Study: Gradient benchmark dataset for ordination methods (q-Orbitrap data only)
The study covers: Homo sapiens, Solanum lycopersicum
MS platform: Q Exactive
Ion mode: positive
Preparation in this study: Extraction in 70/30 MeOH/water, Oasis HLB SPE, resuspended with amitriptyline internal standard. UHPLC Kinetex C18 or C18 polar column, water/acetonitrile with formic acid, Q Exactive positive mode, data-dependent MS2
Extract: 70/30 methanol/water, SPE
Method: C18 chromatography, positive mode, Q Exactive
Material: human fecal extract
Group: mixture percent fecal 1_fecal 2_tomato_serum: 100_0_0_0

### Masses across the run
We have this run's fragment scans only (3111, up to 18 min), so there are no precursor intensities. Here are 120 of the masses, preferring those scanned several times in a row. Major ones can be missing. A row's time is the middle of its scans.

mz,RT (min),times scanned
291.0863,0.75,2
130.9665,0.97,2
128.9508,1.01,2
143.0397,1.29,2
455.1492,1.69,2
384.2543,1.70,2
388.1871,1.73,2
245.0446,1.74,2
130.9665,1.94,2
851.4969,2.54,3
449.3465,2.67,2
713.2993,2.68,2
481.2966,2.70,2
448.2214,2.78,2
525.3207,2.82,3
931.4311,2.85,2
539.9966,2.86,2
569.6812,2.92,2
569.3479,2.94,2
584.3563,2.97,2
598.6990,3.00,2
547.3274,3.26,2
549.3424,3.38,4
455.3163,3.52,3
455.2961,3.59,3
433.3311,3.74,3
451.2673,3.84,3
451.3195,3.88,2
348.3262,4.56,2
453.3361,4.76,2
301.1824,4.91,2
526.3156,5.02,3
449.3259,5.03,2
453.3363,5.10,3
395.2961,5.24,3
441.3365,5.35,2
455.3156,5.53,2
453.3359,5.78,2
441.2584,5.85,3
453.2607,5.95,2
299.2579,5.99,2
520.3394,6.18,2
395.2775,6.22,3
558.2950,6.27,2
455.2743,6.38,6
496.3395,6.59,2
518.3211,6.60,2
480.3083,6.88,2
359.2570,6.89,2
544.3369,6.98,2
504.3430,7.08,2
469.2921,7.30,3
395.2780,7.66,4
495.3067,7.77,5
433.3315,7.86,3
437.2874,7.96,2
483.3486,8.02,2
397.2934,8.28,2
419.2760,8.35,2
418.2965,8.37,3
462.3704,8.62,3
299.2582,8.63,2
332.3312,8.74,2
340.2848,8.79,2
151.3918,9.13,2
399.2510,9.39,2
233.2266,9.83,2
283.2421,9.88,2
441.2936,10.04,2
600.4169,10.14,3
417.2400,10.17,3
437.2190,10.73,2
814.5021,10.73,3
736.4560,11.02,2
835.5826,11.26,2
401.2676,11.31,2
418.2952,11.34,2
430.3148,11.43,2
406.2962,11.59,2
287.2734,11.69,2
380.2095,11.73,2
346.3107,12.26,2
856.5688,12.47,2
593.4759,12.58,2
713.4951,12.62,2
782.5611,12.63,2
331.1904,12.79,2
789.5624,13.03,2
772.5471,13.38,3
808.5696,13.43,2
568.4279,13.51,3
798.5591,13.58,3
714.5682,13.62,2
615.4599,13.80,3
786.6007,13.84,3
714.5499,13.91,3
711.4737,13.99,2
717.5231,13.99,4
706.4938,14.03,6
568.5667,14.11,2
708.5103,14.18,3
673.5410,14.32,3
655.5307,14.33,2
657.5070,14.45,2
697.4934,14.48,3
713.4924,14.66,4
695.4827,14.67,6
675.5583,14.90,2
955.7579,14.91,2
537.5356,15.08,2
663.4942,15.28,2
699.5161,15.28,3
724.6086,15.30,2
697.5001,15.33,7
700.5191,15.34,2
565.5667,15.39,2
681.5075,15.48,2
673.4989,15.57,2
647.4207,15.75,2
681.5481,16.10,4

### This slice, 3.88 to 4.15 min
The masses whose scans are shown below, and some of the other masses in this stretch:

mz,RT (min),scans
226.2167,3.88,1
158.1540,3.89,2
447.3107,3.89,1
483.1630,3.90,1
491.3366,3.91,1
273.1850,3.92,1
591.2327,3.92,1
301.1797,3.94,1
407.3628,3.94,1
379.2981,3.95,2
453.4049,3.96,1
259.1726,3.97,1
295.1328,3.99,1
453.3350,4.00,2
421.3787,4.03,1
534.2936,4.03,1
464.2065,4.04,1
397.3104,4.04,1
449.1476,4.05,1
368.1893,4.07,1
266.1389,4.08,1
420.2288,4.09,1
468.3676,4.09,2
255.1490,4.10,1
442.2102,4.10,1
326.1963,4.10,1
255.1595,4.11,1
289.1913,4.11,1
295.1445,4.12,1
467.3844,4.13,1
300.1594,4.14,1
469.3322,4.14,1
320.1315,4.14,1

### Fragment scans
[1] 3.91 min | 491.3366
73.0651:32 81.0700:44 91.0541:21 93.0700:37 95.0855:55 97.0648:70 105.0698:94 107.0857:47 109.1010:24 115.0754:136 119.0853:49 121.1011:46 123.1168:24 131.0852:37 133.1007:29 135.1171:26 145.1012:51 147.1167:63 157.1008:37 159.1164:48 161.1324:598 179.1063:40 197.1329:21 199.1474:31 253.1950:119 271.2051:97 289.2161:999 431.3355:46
Ion formula probably C29H47O6+.
Peak formulas, by exact mass: 81.0700 = C6H9+; 95.0855 = C7H11+; 97.0648 = C6H9O+; 105.0698 = C8H9+; 107.0857 = C8H11+; 115.0754 = C6H11O2+; 119.0853 = C9H11+; 145.1012 = C11H13+; 147.1167 = C11H15+; 159.1164 = C12H15+; 161.1324 = C12H17+; 253.1950 = C19H25+; 271.2051 = C19H27O+; 289.2161 = C19H29O2+

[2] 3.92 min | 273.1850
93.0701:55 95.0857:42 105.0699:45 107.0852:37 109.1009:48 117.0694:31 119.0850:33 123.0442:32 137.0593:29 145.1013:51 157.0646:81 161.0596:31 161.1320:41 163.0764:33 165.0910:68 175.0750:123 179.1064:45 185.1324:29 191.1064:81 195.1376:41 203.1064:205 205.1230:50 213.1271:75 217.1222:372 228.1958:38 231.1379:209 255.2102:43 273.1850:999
Ion formula C18H25O2+; adduct and structure open.
Peak formulas, by exact mass: 93.0701 = C7H9+; 95.0857 = C7H11+; 105.0699 = C8H9+; 107.0852 = C8H11+; 109.1009 = C8H13+; 117.0694 = C9H9+; 119.0850 = C9H11+; 123.0442 = C7H7O2+; 137.0593 = C8H9O2+; 145.1013 = C11H13+; 157.0646 = C11H9O+; 161.0596 = C10H9O2+; 161.1320 = C12H17+; 165.0910 = C10H13O2+; 175.0750 = C11H11O2+ loss of C7H14; 179.1064 = C11H15O2+ loss of C7H10; 185.1324 = C14H17+ loss of C4H8O2; 191.1064 = C12H15O2+ loss of C6H10; 195.1376 = C12H19O2+ loss of C6H6; 203.1064 = C13H15O2+ loss of C5H10; 205.1230 = C13H17O2+ loss of C5H8; 213.1271 = C15H17O+ loss of C3H8O; 217.1222 = C14H17O2+ loss of C4H8; 231.1379 = C15H19O2+ loss of C3H6; 273.1850 = precursor
Possible structures for C18H24O2 [M+H]+ (probability): C=C(C)C1CCC2CC1c1c(O)cc(CCC)cc1O2: 9%; C=C1CCC2C(=CCCC)C(=O)OC2C2C(=C)CCC12: 7%; CCCc1cc(O)c2c(c1)OC(C)C1CCC(C)=CC21: 4%; CC1CCC(C)C2=C1C(=O)C1=C(C2=O)C(C)CCC1C: 3%; CCc1cc(O)c2c(c1)OC(C)(C)C1CCC(C)=CC21: 3%; none of these: 74%

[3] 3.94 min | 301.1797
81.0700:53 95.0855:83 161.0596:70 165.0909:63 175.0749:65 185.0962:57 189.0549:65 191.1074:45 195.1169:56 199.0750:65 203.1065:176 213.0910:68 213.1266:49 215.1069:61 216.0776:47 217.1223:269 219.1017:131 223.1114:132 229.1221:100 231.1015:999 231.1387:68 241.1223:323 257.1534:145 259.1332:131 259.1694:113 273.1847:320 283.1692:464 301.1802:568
Ion formula C19H25O3+; adduct and structure open.
Peak formulas, by exact mass: 81.0700 = C6H9+; 95.0855 = C7H11+; 161.0596 = C10H9O2+; 165.0909 = C10H13O2+; 175.0749 = C11H11O2+; 185.0962 = C13H13O+; 189.0549 = C11H9O3+; 191.1074 = C12H15O2+; 195.1169 = C15H15+; 199.0750 = C13H11O2+; 203.1065 = C13H15O2+ loss of C6H10O; 213.0910 = C14H13O2+ loss of C5H12O; 213.1266 = C15H17O+ loss of C4H8O2; 215.1069 = C14H15O2+ loss of C5H10O; 217.1223 = C14H17O2+ loss of C5H8O; 219.1017 = C13H15O3+ loss of C6H10; 223.1114 = C16H15O+; 229.1221 = C15H17O2+ loss of C4H8O; 231.1015 = C14H15O3+ loss of C5H10; 231.1387 = C15H19O2+ loss of C4H6O; 241.1223 = C16H17O2+ loss of C3H8O; 257.1534 = C17H21O2+ loss of C2H4O; 259.1332 = C16H19O3+ loss of C3H6; 259.1694 = C17H23O2+ loss of C2H2O; 273.1847 = C18H25O2+ loss of CO; 283.1692 = C19H23O2+ loss of H2O; 301.1802 = precursor

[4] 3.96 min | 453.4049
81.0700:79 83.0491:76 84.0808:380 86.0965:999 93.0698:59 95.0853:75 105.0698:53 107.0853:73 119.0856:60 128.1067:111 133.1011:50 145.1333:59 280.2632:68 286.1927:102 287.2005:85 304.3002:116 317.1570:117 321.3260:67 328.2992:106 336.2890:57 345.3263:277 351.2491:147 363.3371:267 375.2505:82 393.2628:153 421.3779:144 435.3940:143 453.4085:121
Ion formula probably C27H53N2O3+.
Peak formulas, by exact mass: 81.0700 = C6H9+; 83.0491 = C5H7O+; 84.0808 = C5H10N+; 86.0965 = C5H12N+; 93.0698 = C7H9+; 95.0853 = C7H11+; 105.0698 = C8H9+; 107.0853 = C8H11+; 119.0856 = C9H11+; 128.1067 = C7H14NO+; 145.1333 = C7H17N2O+; 280.2632 = C18H34NO+; 304.3002 = C21H38N+; 321.3260 = C21H41N2+; 336.2890 = C21H38NO2+; 363.3371 = C23H43N2O+ loss of C4H10O2; 421.3779 = C26H49N2O2+ loss of CH4O; 435.3940 = C27H51N2O2+ loss of H2O; 453.4085 = precursor

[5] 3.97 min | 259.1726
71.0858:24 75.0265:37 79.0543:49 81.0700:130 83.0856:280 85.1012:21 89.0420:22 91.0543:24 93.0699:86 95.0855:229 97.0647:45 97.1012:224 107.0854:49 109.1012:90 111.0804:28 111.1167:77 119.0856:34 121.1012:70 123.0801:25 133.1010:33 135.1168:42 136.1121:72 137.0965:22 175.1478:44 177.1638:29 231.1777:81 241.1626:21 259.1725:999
Ion formula C14H27O2S+; adduct and structure open.
Peak formulas, by exact mass: 71.0858 = C5H11+; 75.0265 = C3H7S+; 79.0543 = C6H7+; 81.0700 = C6H9+; 83.0856 = C6H11+; 85.1012 = C6H13+; 89.0420 = C4H9S+; 91.0543 = C7H7+; 93.0699 = C7H9+; 95.0855 = C7H11+; 97.0647 = C6H9O+; 97.1012 = C7H13+; 107.0854 = C8H11+; 109.1012 = C8H13+; 111.0804 = C7H11O+; 111.1167 = C8H15+; 119.0856 = C9H11+; 123.0801 = C8H11O+; 137.0965 = C9H13O+; 175.1478 = C13H19+; 177.1638 = C13H21+; 231.1777 = C13H27OS+ loss of CO; 241.1626 = C14H25OS+ loss of H2O; 259.1725 = precursor

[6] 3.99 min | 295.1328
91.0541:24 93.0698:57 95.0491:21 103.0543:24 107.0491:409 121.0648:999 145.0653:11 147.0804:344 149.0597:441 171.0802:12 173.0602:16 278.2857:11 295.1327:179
Ion formula C19H19O3+; adduct and structure open.
Peak formulas, by exact mass: 93.0698 = C7H9+; 107.0491 = C7H7O+; 121.0648 = C8H9O+; 147.0804 = C10H11O+; 149.0597 = C9H9O2+; 295.1327 = precursor

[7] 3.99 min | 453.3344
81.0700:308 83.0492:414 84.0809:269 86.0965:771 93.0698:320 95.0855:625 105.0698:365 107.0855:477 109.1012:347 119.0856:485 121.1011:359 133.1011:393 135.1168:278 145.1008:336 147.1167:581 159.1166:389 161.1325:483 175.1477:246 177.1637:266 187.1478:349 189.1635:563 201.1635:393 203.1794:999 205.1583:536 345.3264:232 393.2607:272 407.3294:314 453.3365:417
Losses from the precursor: CH2O2 to 407.3294. By mass alone: 161.1325 C12H17+, 159.1166 C12H15+, 147.1167 C11H15+, 145.1008 C11H13+, 119.0856 C9H11+, 109.1012 C8H13+, 107.0855 C8H11+, 105.0698 C8H9+, 95.0855 C7H11+, 93.0698 C7H9+, 86.0965 C5H12N+, 84.0809 C5H10N+, 83.0492 C5H7O+, 81.0700 C6H9+. Possible markers: 86.0965 (leucine or isoleucine immonium), 84.0809 (lysine or pipecolate immonium).

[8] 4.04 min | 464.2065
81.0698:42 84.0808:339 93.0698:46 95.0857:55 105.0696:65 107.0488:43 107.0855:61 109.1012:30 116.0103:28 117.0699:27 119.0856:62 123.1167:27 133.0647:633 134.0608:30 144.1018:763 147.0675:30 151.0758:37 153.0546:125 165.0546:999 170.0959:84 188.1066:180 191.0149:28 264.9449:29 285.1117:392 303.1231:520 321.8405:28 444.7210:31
Ion formula probably C27H30NO6+.
Peak formulas, by exact mass: 81.0698 = C6H9+; 84.0808 = C5H10N+; 93.0698 = C7H9+; 95.0857 = C7H11+; 105.0696 = C8H9+; 107.0488 = C7H7O+; 107.0855 = C8H11+; 119.0856 = C9H11+; 133.0647 = C9H9O+; 144.1018 = C7H14NO2+; 153.0546 = C8H9O3+; 165.0546 = C9H9O3+; 170.0959 = C12H12N+; 188.1066 = C12H14NO+; 285.1117 = C17H17O4+; 303.1231 = C17H19O5+

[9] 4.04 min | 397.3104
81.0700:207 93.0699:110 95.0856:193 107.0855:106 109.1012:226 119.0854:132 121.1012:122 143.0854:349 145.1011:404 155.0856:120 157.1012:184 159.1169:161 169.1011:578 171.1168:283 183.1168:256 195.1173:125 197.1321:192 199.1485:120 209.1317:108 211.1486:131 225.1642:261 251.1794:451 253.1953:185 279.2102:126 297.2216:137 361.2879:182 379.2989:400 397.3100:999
Ion formula C27H41O2+; adduct and structure open. Class: Steroids and steroid derivatives. Possibly formed in the source.
Peak formulas, by exact mass: 81.0700 = C6H9+; 93.0699 = C7H9+; 95.0856 = C7H11+; 107.0855 = C8H11+; 109.1012 = C8H13+; 119.0854 = C9H11+; 143.0854 = C11H11+; 145.1011 = C11H13+; 155.0856 = C12H11+; 157.1012 = C12H13+; 159.1169 = C12H15+; 169.1011 = C13H13+; 171.1168 = C13H15+; 183.1168 = C14H15+; 195.1173 = C15H15+; 197.1321 = C15H17+; 199.1485 = C15H19+; 209.1317 = C16H17+; 211.1486 = C16H19+; 225.1642 = C17H21+; 251.1794 = C19H23+; 253.1953 = C19H25+; 279.2102 = C21H27+; 297.2216 = C21H29O+; 361.2879 = C27H37+ loss of 2 H2O; 379.2989 = C27H39O+ loss of H2O; 397.3100 = precursor

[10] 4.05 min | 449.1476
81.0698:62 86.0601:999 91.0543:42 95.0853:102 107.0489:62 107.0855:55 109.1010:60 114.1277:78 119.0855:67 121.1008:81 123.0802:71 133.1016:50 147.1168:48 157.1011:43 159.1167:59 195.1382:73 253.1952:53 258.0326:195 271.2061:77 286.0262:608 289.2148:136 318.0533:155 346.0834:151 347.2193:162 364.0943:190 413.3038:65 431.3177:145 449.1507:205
Ion formula probably C22H26ClN2O6+.
Peak formulas, by exact mass: 81.0698 = C6H9+; 86.0601 = C4H8NO+; 91.0543 = C7H7+; 95.0853 = C7H11+; 107.0489 = C7H7O+; 107.0855 = C8H11+; 109.1010 = C8H13+; 114.1277 = C7H16N+; 119.0855 = C9H11+; 123.0802 = C8H11O+; 147.1168 = C11H15+; 157.1011 = C12H13+; 159.1167 = C12H15+; 195.1382 = C12H19O2+; 253.1952 = C19H25+; 286.0262 = C15H9ClNO3+; 318.0533 = C16H13ClNO4+; 346.0834 = C18H17ClNO4+; 364.0943 = C18H19ClNO5+ loss of C4H7NO; 449.1507 = precursor
Possible structures for C22H25ClN2O6 [M+H]+ (probability): CCOC(=O)c1c(COCCNC(C)=O)nc(C)c(C(=O)OC)c1-c1ccccc1Cl (in silico): 11%; none of these: 89%

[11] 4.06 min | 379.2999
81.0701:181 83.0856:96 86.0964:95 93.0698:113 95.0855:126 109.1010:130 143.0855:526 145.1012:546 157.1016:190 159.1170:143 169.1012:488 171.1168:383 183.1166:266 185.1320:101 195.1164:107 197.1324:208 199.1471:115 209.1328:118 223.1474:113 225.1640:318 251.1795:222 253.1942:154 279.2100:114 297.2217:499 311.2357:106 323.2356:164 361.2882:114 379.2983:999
Losses from the precursor: H2O to 361.2882. By mass alone: 171.1168 C13H15+, 169.1012 C13H13+, 159.1170 C12H15+, 157.1016 C12H13+, 145.1012 C11H13+, 143.0855 C11H11+, 109.1010 C8H13+, 95.0855 C7H11+, 93.0698 C7H9+, 86.0964 C5H12N+, 83.0856 C6H11+, 81.0701 C6H9+. Possible markers: 86.0964 (leucine or isoleucine immonium).

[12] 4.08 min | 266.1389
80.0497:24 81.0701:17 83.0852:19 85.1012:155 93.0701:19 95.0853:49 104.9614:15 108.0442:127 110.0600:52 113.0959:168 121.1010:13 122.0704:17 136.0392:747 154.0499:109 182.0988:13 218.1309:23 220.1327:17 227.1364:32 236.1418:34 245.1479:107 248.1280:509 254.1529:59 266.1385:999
Ion formula C14H20NO4+; adduct and structure open.
Peak formulas, by exact mass: 85.1012 = C6H13+; 95.0853 = C7H11+; 108.0442 = C6H6NO+; 110.0600 = C6H8NO+; 113.0959 = C7H13O+; 136.0392 = C7H6NO2+; 154.0499 = C7H8NO3+; 248.1280 = C14H18NO3+ loss of H2O; 266.1385 = precursor

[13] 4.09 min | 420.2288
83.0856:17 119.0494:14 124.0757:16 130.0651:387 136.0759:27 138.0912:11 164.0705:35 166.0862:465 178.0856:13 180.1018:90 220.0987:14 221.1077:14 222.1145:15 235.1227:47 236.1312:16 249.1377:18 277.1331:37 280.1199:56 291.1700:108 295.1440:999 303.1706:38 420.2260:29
Ion formula probably C25H30N3O3+.
Peak formulas, by exact mass: 130.0651 = C9H8N+; 166.0862 = C9H12NO2+; 180.1018 = C10H14NO2+; 235.1227 = C16H15N2+; 291.1700 = C16H23N2O3+; 295.1440 = C18H19N2O2+; 420.2260 = precursor

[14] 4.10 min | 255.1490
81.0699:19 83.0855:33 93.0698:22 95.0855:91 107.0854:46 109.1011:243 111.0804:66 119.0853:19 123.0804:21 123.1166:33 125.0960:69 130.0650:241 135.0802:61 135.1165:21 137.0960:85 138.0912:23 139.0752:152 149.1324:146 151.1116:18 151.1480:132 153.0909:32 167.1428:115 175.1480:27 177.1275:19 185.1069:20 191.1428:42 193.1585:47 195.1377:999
Ion formula probably C16H19N2O+. The call may need more than this one scan. Some main peaks are unassigned, so the spectrum may be mixed.

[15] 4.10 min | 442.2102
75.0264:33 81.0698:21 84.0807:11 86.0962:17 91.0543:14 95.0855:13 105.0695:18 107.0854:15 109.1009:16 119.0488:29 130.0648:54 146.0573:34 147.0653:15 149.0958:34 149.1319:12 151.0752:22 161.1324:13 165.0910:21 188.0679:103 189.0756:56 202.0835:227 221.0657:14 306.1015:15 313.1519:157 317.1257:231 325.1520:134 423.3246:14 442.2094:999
Likely formula C25H29N3O3 ([M+Na]+, ion C25H29N3NaO3+).
Peak formulas, by exact mass: 81.0698 = C6H9+; 84.0807 = C5H10N+; 86.0962 = C5H12N+; 91.0543 = C7H7+; 95.0855 = C7H11+; 105.0695 = C8H9+; 107.0854 = C8H11+; 109.1009 = C8H13+; 119.0488 = C8H7O+; 130.0648 = C9H8N+; 146.0573 = C7H9NNaO+; 149.0958 = C10H13O+; 149.1319 = C11H17+; 151.0752 = C9H11O2+; 161.1324 = C12H17+; 165.0910 = C10H13O2+; 188.0679 = C9H11NNaO2+; 189.0756 = C9H12NNaO2+•; 202.0835 = C10H13NNaO2+; 313.1519 = C16H22N2NaO3+; 317.1257 = C18H18N2NaO2+; 325.1520 = C17H22N2NaO3+; 442.2094 = precursor

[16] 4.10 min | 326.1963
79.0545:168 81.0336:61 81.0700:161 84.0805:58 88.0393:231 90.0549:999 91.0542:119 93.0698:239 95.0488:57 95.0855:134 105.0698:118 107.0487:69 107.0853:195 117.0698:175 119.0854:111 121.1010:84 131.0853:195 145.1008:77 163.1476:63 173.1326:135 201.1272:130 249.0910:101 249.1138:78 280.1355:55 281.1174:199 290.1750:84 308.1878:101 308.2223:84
Ion formula C17H28NO5+; adduct and structure open.
Peak formulas, by exact mass: 79.0545 = C6H7+; 81.0336 = C5H5O+; 81.0700 = C6H9+; 84.0805 = C5H10N+; 88.0393 = C3H6NO2+; 90.0549 = C3H8NO2+; 91.0542 = C7H7+; 93.0698 = C7H9+; 95.0488 = C6H7O+; 95.0855 = C7H11+; 105.0698 = C8H9+; 107.0487 = C7H7O+; 107.0853 = C8H11+; 117.0698 = C9H9+; 119.0854 = C9H11+; 131.0853 = C10H11+; 145.1008 = C11H13+; 163.1476 = C12H19+; 173.1326 = C13H17+; 201.1272 = C14H17O+; 290.1750 = C17H24NO3+ loss of 2 H2O

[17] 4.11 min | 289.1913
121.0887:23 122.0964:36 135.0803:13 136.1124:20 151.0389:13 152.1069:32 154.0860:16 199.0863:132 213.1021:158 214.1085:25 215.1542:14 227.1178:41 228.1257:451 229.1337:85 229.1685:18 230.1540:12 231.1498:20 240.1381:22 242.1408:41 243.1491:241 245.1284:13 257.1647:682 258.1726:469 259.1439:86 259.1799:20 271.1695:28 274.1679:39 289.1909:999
Best formula C17H24N2O2 as [M+H]+; not identified further.
Peak formulas, by exact mass: 122.0964 = C8H12N+; 152.1069 = C9H14NO+; 227.1178 = C14H15N2O+; 228.1257 = C14H16N2O+•; 229.1337 = C14H17N2O+ loss of C3H8O; 243.1491 = C15H19N2O+ loss of C2H6O; 257.1647 = C16H21N2O+ loss of CH4O; 258.1726 = C16H22N2O+•; 259.1439 = C15H19N2O2+ loss of C2H6; 289.1909 = precursor

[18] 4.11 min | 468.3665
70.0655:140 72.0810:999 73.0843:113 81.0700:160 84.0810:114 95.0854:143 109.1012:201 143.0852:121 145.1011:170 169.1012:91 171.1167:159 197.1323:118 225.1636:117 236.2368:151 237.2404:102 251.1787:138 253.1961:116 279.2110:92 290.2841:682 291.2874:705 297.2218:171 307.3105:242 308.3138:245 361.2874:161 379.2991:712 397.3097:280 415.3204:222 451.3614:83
Ion formula probably C27H50NO5+. Class: Steroids and steroid derivatives. A better scan would help confirm this.
Peak formulas, by exact mass: 81.0700 = C6H9+; 95.0854 = C7H11+; 109.1012 = C8H13+; 143.0852 = C11H11+; 145.1011 = C11H13+; 169.1012 = C13H13+; 171.1167 = C13H15+; 197.1323 = C15H17+; 225.1636 = C17H21+; 236.2368 = C16H30N+; 251.1787 = C19H23+; 290.2841 = C20H36N+; 379.2991 = C27H39O+; 397.3097 = C27H41O2+; 415.3204 = C27H43O3+ loss of 2 H2O + NH3

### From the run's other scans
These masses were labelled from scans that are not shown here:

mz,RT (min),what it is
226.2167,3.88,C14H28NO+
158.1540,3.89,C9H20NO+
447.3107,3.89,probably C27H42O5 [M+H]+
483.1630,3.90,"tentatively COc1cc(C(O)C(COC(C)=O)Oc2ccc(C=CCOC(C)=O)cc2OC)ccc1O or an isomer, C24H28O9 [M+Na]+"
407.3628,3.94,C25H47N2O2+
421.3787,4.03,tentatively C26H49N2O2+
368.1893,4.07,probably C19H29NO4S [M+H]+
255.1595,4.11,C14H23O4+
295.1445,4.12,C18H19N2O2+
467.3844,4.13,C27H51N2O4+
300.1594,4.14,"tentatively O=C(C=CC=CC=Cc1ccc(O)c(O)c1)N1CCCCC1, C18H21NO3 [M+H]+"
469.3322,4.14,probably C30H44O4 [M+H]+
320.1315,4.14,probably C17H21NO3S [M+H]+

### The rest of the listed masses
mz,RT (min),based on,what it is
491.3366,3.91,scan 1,tentatively C29H47O6+
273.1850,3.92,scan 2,C18H25O2+
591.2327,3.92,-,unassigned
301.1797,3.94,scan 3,C19H25O3+
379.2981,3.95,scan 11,unassigned
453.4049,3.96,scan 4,tentatively C27H53N2O3+
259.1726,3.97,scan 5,C14H27O2S+
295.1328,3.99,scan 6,C19H19O3+
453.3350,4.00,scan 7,unassigned
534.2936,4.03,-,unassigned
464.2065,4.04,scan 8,tentatively C27H30NO6+
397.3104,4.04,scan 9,C27H41O2+
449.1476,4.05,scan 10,tentatively C22H26ClN2O6+
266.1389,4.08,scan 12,C14H20NO4+
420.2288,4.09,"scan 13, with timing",probably [M+H]+ of the molecule that gives 442.2102 (C25H29N3O3)
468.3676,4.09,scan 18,tentatively C27H50NO5+
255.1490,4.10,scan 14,tentatively C16H19N2O+ (the spectrum may be mixed)
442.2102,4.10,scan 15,probably C25H29N3O3 [M+Na]+
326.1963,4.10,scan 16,C17H28NO5+
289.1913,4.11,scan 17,probably C17H24N2O2 [M+H]+

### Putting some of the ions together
- At 4.10 min, 2 masses probably come from one molecule, C25H29N3O3: 442.2102 [M+Na]+ and 420.2288 [M+H]+.